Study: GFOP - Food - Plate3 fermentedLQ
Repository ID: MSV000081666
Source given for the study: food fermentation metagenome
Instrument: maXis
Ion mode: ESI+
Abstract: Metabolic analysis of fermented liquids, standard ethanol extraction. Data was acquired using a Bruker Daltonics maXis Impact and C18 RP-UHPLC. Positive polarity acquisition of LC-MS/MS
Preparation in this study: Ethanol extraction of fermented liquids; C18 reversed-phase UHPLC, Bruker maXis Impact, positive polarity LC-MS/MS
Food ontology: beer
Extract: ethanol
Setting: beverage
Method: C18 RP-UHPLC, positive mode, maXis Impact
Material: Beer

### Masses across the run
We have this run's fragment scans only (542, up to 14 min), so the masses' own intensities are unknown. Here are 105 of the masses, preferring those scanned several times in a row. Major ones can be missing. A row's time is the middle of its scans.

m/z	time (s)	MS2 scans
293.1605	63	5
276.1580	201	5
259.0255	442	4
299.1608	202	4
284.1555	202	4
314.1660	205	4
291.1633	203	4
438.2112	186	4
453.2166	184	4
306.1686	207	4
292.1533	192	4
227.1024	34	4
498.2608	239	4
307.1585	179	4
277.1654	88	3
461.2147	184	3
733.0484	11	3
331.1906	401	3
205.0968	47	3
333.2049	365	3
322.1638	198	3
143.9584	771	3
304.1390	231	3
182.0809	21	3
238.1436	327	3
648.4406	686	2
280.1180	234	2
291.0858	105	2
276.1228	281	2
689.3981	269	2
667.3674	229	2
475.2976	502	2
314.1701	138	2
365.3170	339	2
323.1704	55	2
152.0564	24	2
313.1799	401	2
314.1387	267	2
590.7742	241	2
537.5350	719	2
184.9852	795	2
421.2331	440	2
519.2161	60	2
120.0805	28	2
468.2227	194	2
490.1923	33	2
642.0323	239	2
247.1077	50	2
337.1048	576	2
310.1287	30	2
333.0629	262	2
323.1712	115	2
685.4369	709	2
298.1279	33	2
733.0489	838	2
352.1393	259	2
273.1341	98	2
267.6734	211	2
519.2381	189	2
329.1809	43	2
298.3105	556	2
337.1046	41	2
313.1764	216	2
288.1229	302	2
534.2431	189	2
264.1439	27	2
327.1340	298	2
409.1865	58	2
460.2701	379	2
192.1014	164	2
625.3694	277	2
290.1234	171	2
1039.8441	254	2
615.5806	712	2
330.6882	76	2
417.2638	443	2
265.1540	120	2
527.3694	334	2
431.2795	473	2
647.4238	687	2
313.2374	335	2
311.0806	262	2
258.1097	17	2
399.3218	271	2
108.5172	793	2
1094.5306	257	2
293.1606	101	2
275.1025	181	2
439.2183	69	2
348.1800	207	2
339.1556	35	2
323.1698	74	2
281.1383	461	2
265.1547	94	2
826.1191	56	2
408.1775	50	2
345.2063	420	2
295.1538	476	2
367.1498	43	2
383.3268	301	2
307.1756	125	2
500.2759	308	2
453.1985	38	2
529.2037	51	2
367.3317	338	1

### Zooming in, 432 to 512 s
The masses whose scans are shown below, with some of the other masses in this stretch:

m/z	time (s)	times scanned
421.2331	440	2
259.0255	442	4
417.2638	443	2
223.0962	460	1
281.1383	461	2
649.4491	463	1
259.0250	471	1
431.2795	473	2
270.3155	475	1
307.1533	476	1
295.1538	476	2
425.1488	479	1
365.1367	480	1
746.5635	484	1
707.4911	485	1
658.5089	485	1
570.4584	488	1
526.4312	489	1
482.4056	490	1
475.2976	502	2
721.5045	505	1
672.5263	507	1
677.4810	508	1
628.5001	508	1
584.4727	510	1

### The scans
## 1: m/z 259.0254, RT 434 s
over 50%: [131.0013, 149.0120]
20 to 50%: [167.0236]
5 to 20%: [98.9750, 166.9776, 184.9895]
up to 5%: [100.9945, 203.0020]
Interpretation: Reads as metal adduct ion.

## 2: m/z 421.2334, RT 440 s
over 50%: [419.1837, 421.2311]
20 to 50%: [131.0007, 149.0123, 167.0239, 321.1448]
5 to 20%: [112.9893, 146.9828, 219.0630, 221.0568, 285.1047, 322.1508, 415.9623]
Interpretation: The ion is C18H39NaO7P+. A better scan would help confirm this.

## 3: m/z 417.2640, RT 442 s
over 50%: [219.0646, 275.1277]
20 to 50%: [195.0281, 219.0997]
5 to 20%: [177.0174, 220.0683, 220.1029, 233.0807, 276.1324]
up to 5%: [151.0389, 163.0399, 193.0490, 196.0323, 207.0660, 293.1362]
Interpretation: C25H37O5+; most likely C25H36O5 as [M+H]+. No structure assigned.
Peaks:
m/z 177.0174 C9H5O4+
m/z 195.0281 C9H7O5+
m/z 219.0646 C12H11O4+
m/z 233.0807 C13H13O4+
m/z 275.1277 C16H19O4+

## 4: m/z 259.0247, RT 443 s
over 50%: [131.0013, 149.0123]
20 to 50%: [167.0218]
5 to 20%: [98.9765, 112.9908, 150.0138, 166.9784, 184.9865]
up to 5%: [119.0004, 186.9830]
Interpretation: Reads as metal adduct ion.

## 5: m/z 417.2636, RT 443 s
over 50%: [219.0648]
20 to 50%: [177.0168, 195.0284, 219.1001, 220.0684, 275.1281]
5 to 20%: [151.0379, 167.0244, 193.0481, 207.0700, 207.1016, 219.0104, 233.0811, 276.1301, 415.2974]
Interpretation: C25H37O5+; most likely C25H36O5 as [M+H]+. No structure assigned.
Peaks:
m/z 151.0379 C8H7O3+
m/z 177.0168 C9H5O4+
m/z 193.0481 C10H9O4+
m/z 195.0284 C9H7O5+
m/z 207.1016 C12H15O3+
m/z 219.0648 C12H11O4+
m/z 219.1001 C13H15O3+
m/z 233.0811 C13H13O4+
m/z 275.1281 C16H19O4+

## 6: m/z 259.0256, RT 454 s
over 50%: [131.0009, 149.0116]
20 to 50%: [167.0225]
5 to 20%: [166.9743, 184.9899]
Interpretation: Reads as metal adduct ion.

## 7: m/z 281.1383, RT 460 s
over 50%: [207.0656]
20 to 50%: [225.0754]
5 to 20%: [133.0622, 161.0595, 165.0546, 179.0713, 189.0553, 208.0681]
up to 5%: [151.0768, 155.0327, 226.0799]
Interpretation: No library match. Tentative formulas, best first: C15H21O5+ 0.73. Top candidate: [M+H]+ of C15H20O5. If C15H21O5+: fragments: 225.0754 C11H13O5+, 207.0656 C11H11O4+, 165.0546 C9H9O3+, 161.0595 C10H9O2+. Losses from the precursor: C4H8 to 225.0754.

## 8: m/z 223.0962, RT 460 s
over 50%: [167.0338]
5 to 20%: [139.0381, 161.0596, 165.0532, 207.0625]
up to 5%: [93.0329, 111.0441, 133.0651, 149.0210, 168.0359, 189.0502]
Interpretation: C12H15O4+; most likely C12H14O4 as [M+H]+. No structure assigned.
Peaks:
m/z 133.0651 C9H9O+ (C3H6O3 lost)
m/z 139.0381 C7H7O3+ (C5H8O lost)
m/z 161.0596 C10H9O2+ (C2H6O2 lost)
m/z 165.0532 C9H9O3+ (C3H6O lost)
m/z 167.0338 C8H7O4+ (C4H8 lost)

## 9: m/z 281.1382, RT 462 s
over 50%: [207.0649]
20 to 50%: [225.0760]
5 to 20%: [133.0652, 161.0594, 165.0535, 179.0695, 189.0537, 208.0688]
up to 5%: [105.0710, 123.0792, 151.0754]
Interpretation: C15H21O5+; most likely C15H20O5 as [M+H]+. No structure assigned.
Peaks:
m/z 123.0792 C8H11O+
m/z 133.0652 C9H9O+
m/z 151.0754 C9H11O2+
m/z 161.0594 C10H9O2+
m/z 165.0535 C9H9O3+
m/z 179.0695 C10H11O3+
m/z 207.0649 C11H11O4+ (C4H10O lost)
m/z 225.0760 C11H13O5+ (C4H8 lost)

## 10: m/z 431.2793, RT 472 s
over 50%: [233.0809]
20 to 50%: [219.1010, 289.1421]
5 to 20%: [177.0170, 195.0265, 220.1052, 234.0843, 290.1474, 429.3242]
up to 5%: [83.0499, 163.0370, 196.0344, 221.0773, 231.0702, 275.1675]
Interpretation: C26H39O5+; most likely C26H38O5 as [M+H]+. No structure assigned. A better scan would help confirm this.
Chance of each structure for C26H38O5 [M+H]+:
Lupulone C, CC(C)=CCC1(CC=C(C)C)C(=O)C(C(=O)CC(C)C)=C2OC(C(C)(C)O)CC2=C1O 0.28
CCC(C)C(=O)C1=C(O)C(CC=C(C)C)=C2OC(C(C)(C)O)CC2(CC=C(C)C)C1=O (in silico) 0.06
CCC(C)C(=O)C1=C2OC(C(C)(C)O)CC2=C(O)C(CC=C(C)C)(CC=C(C)C)C1=O 0.05
not listed 0.61
Peaks:
m/z 177.0170 C9H5O4+
m/z 219.1010 C13H15O3+
m/z 233.0809 C13H13O4+
m/z 289.1421 C17H21O4+

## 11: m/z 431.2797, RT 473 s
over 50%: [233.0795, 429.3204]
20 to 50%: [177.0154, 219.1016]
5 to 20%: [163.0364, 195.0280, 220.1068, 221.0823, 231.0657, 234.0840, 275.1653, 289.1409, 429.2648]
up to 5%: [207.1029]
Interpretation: Ion formula probably C26H39O5+. A better scan would help confirm this.

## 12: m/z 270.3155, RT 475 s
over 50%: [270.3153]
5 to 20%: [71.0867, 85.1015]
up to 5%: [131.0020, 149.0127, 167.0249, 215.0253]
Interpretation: The ion is C18H40N+.

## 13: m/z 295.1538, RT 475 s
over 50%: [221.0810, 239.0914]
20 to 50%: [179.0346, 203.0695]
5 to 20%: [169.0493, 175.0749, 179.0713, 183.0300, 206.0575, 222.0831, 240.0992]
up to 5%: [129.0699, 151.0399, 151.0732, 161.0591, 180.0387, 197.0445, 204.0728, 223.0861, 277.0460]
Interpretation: C16H23O5+; most likely C16H22O5 as [M+H]+. No structure assigned.
Peaks:
m/z 129.0699 C10H9+
m/z 169.0493 C8H9O4+
m/z 175.0749 C11H11O2+
m/z 197.0445 C9H9O5+ (C7H14 lost)
m/z 221.0810 C12H13O4+ (C4H10O lost)
m/z 239.0914 C12H15O5+ (C4H8 lost)

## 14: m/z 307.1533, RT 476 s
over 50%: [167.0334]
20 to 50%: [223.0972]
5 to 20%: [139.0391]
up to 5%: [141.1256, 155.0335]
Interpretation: Ion formula probably C17H23O5+.
Peaks:
m/z 139.0391 C7H7O3+
m/z 167.0334 C8H7O4+

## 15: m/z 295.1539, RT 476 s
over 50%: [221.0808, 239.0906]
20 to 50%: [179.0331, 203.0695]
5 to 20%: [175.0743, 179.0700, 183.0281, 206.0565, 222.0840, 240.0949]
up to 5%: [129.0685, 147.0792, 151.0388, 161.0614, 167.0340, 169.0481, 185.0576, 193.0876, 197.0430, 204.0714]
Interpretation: C16H23O5+; most likely C16H22O5 as [M+H]+. No structure assigned.
Peaks:
m/z 147.0792 C10H11O+
m/z 151.0388 C8H7O3+
m/z 175.0743 C11H11O2+
m/z 179.0331 C9H7O4+
m/z 179.0700 C10H11O3+
m/z 183.0281 C8H7O5+
m/z 221.0808 C12H13O4+ (C4H10O lost)
m/z 239.0906 C12H15O5+ (C4H8 lost)

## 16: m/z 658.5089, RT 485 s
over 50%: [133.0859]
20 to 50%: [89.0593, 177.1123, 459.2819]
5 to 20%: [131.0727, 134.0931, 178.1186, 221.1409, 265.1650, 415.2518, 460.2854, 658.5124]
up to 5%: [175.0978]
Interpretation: C33H72NO11+; most likely C33H68O11 as [M+NH4]+. No structure assigned. Likely class: Organooxygen compounds.
Chance of each structure for C33H68O11 [M+NH4]+:
CCCCCCCCCCCC(C)OCCOCCOCCOCCOCCOCCOCCOCCOCCOCCO 0.13
C13-Alcohol-10-ethoxylate, CCCCCCCCCCCCCOCCOCCOCCOCCOCCOCCOCCOCCOCCOCCO 0.11
not listed 0.76
Peaks:
m/z 89.0593 C4H9O2+
m/z 133.0859 C6H13O3+
m/z 177.1123 C8H17O4+
m/z 265.1650 C12H25O6+
m/z 415.2518 C18H39O10+
m/z 658.5124 C33H72NO11+ (precursor)

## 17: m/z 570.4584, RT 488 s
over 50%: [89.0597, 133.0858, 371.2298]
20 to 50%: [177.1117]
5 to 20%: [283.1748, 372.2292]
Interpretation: C29H64NO9+; most likely C29H60O9 as [M+NH4]+. No structure assigned. Likely class: Organooxygen compounds.
Chance of each structure for C29H60O9 [M+NH4]+:
CCCCCCCCCCCC(C)OCCOCCOCCOCCOCCOCCOCCOCCO 0.26
CCCCCCCCCCCCCOCCOCCOCCOCCOCCOCCOCCOCCO 0.14
CCCCCCCCCCC(CC)OCCOCCOCCOCCOCCOCCOCCOCCO (in silico) 0.04
CCCCCCC(CCCCCC)OCCOCCOCCOCCOCCOCCOCCOCCO (in silico) 0.03
not listed 0.53
Peaks:
m/z 89.0597 C4H9O2+
m/z 133.0858 C6H13O3+
m/z 177.1117 C8H17O4+
m/z 283.1748 C12H27O7+

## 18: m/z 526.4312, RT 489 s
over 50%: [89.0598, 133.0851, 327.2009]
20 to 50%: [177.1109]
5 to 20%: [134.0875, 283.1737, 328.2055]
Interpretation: C27H60NO8+; most likely C27H56O8 as [M+NH4]+. No structure assigned. Likely class: Organooxygen compounds.
Chance of each structure for C27H56O8 [M+NH4]+:
CCCCCCCCCCCCCOCCOCCOCCOCCOCCOCCOCCO 0.19
CCCCCCCCCCCC(C)OCCOCCOCCOCCOCCOCCOCCO (in silico) 0.10
not listed 0.71
Peaks:
m/z 283.1737 C12H27O7+
m/z 327.2009 C14H31O8+

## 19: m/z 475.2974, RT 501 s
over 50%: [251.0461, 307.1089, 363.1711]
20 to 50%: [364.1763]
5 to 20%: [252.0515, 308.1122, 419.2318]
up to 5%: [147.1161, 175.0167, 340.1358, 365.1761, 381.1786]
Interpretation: C28H44O4P+; most likely C28H43O4P as [M+H]+. No structure assigned. Likely class: Organic phosphoric acids and derivatives.
Peaks:
m/z 251.0461 C12H12O4P+
m/z 307.1089 C16H20O4P+
m/z 363.1711 C20H28O4P+
m/z 419.2318 C24H36O4P+ (C4H8 lost)

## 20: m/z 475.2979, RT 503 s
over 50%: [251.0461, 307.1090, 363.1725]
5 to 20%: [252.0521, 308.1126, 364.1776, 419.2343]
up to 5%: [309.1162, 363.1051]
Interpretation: C28H44O4P+; most likely C28H43O4P as [M+H]+. No structure assigned. Likely class: Organic phosphoric acids and derivatives.
Peaks:
m/z 251.0461 C12H12O4P+
m/z 307.1090 C16H20O4P+
m/z 363.1725 C20H28O4P+
m/z 419.2343 C24H36O4P+ (C4H8 lost)

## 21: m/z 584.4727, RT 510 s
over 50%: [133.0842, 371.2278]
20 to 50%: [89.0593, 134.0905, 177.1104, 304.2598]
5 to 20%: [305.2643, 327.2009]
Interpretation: Ion formula probably C30H66NO9+. This spectrum alone may not be enough to confirm it.

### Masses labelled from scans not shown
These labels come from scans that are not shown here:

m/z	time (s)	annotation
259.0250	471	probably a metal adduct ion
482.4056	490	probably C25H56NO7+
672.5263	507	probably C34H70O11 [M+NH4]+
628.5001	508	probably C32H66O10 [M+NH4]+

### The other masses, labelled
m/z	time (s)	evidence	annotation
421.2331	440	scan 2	probably C18H39NaO7P+
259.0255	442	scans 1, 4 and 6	probably a metal adduct ion
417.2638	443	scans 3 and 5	probably C25H36O5 [M+H]+
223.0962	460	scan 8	probably C12H14O4 [M+H]+
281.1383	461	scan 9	probably C15H20O5 [M+H]+
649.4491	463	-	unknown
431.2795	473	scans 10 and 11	probably C26H38O5 [M+H]+
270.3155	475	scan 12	probably C18H40N+
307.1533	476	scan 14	tentatively C17H23O5+
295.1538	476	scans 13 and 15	probably C16H22O5 [M+H]+
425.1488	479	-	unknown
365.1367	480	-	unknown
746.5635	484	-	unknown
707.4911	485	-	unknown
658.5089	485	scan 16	probably C33H68O11 [M+NH4]+
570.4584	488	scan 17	probably C29H60O9 [M+NH4]+
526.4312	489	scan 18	probably C27H56O8 [M+NH4]+
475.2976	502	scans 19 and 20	probably C28H43O4P [M+H]+
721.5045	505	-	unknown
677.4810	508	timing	probably [M+Na]+ of the molecule that gives 672.5263 (C34H70O11)
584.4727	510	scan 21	tentatively C30H66NO9+

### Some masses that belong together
- At 507 s, 2 masses probably come from one molecule, C34H70O11: 672.5263 [M+NH4]+ and 677.4810 [M+Na]+.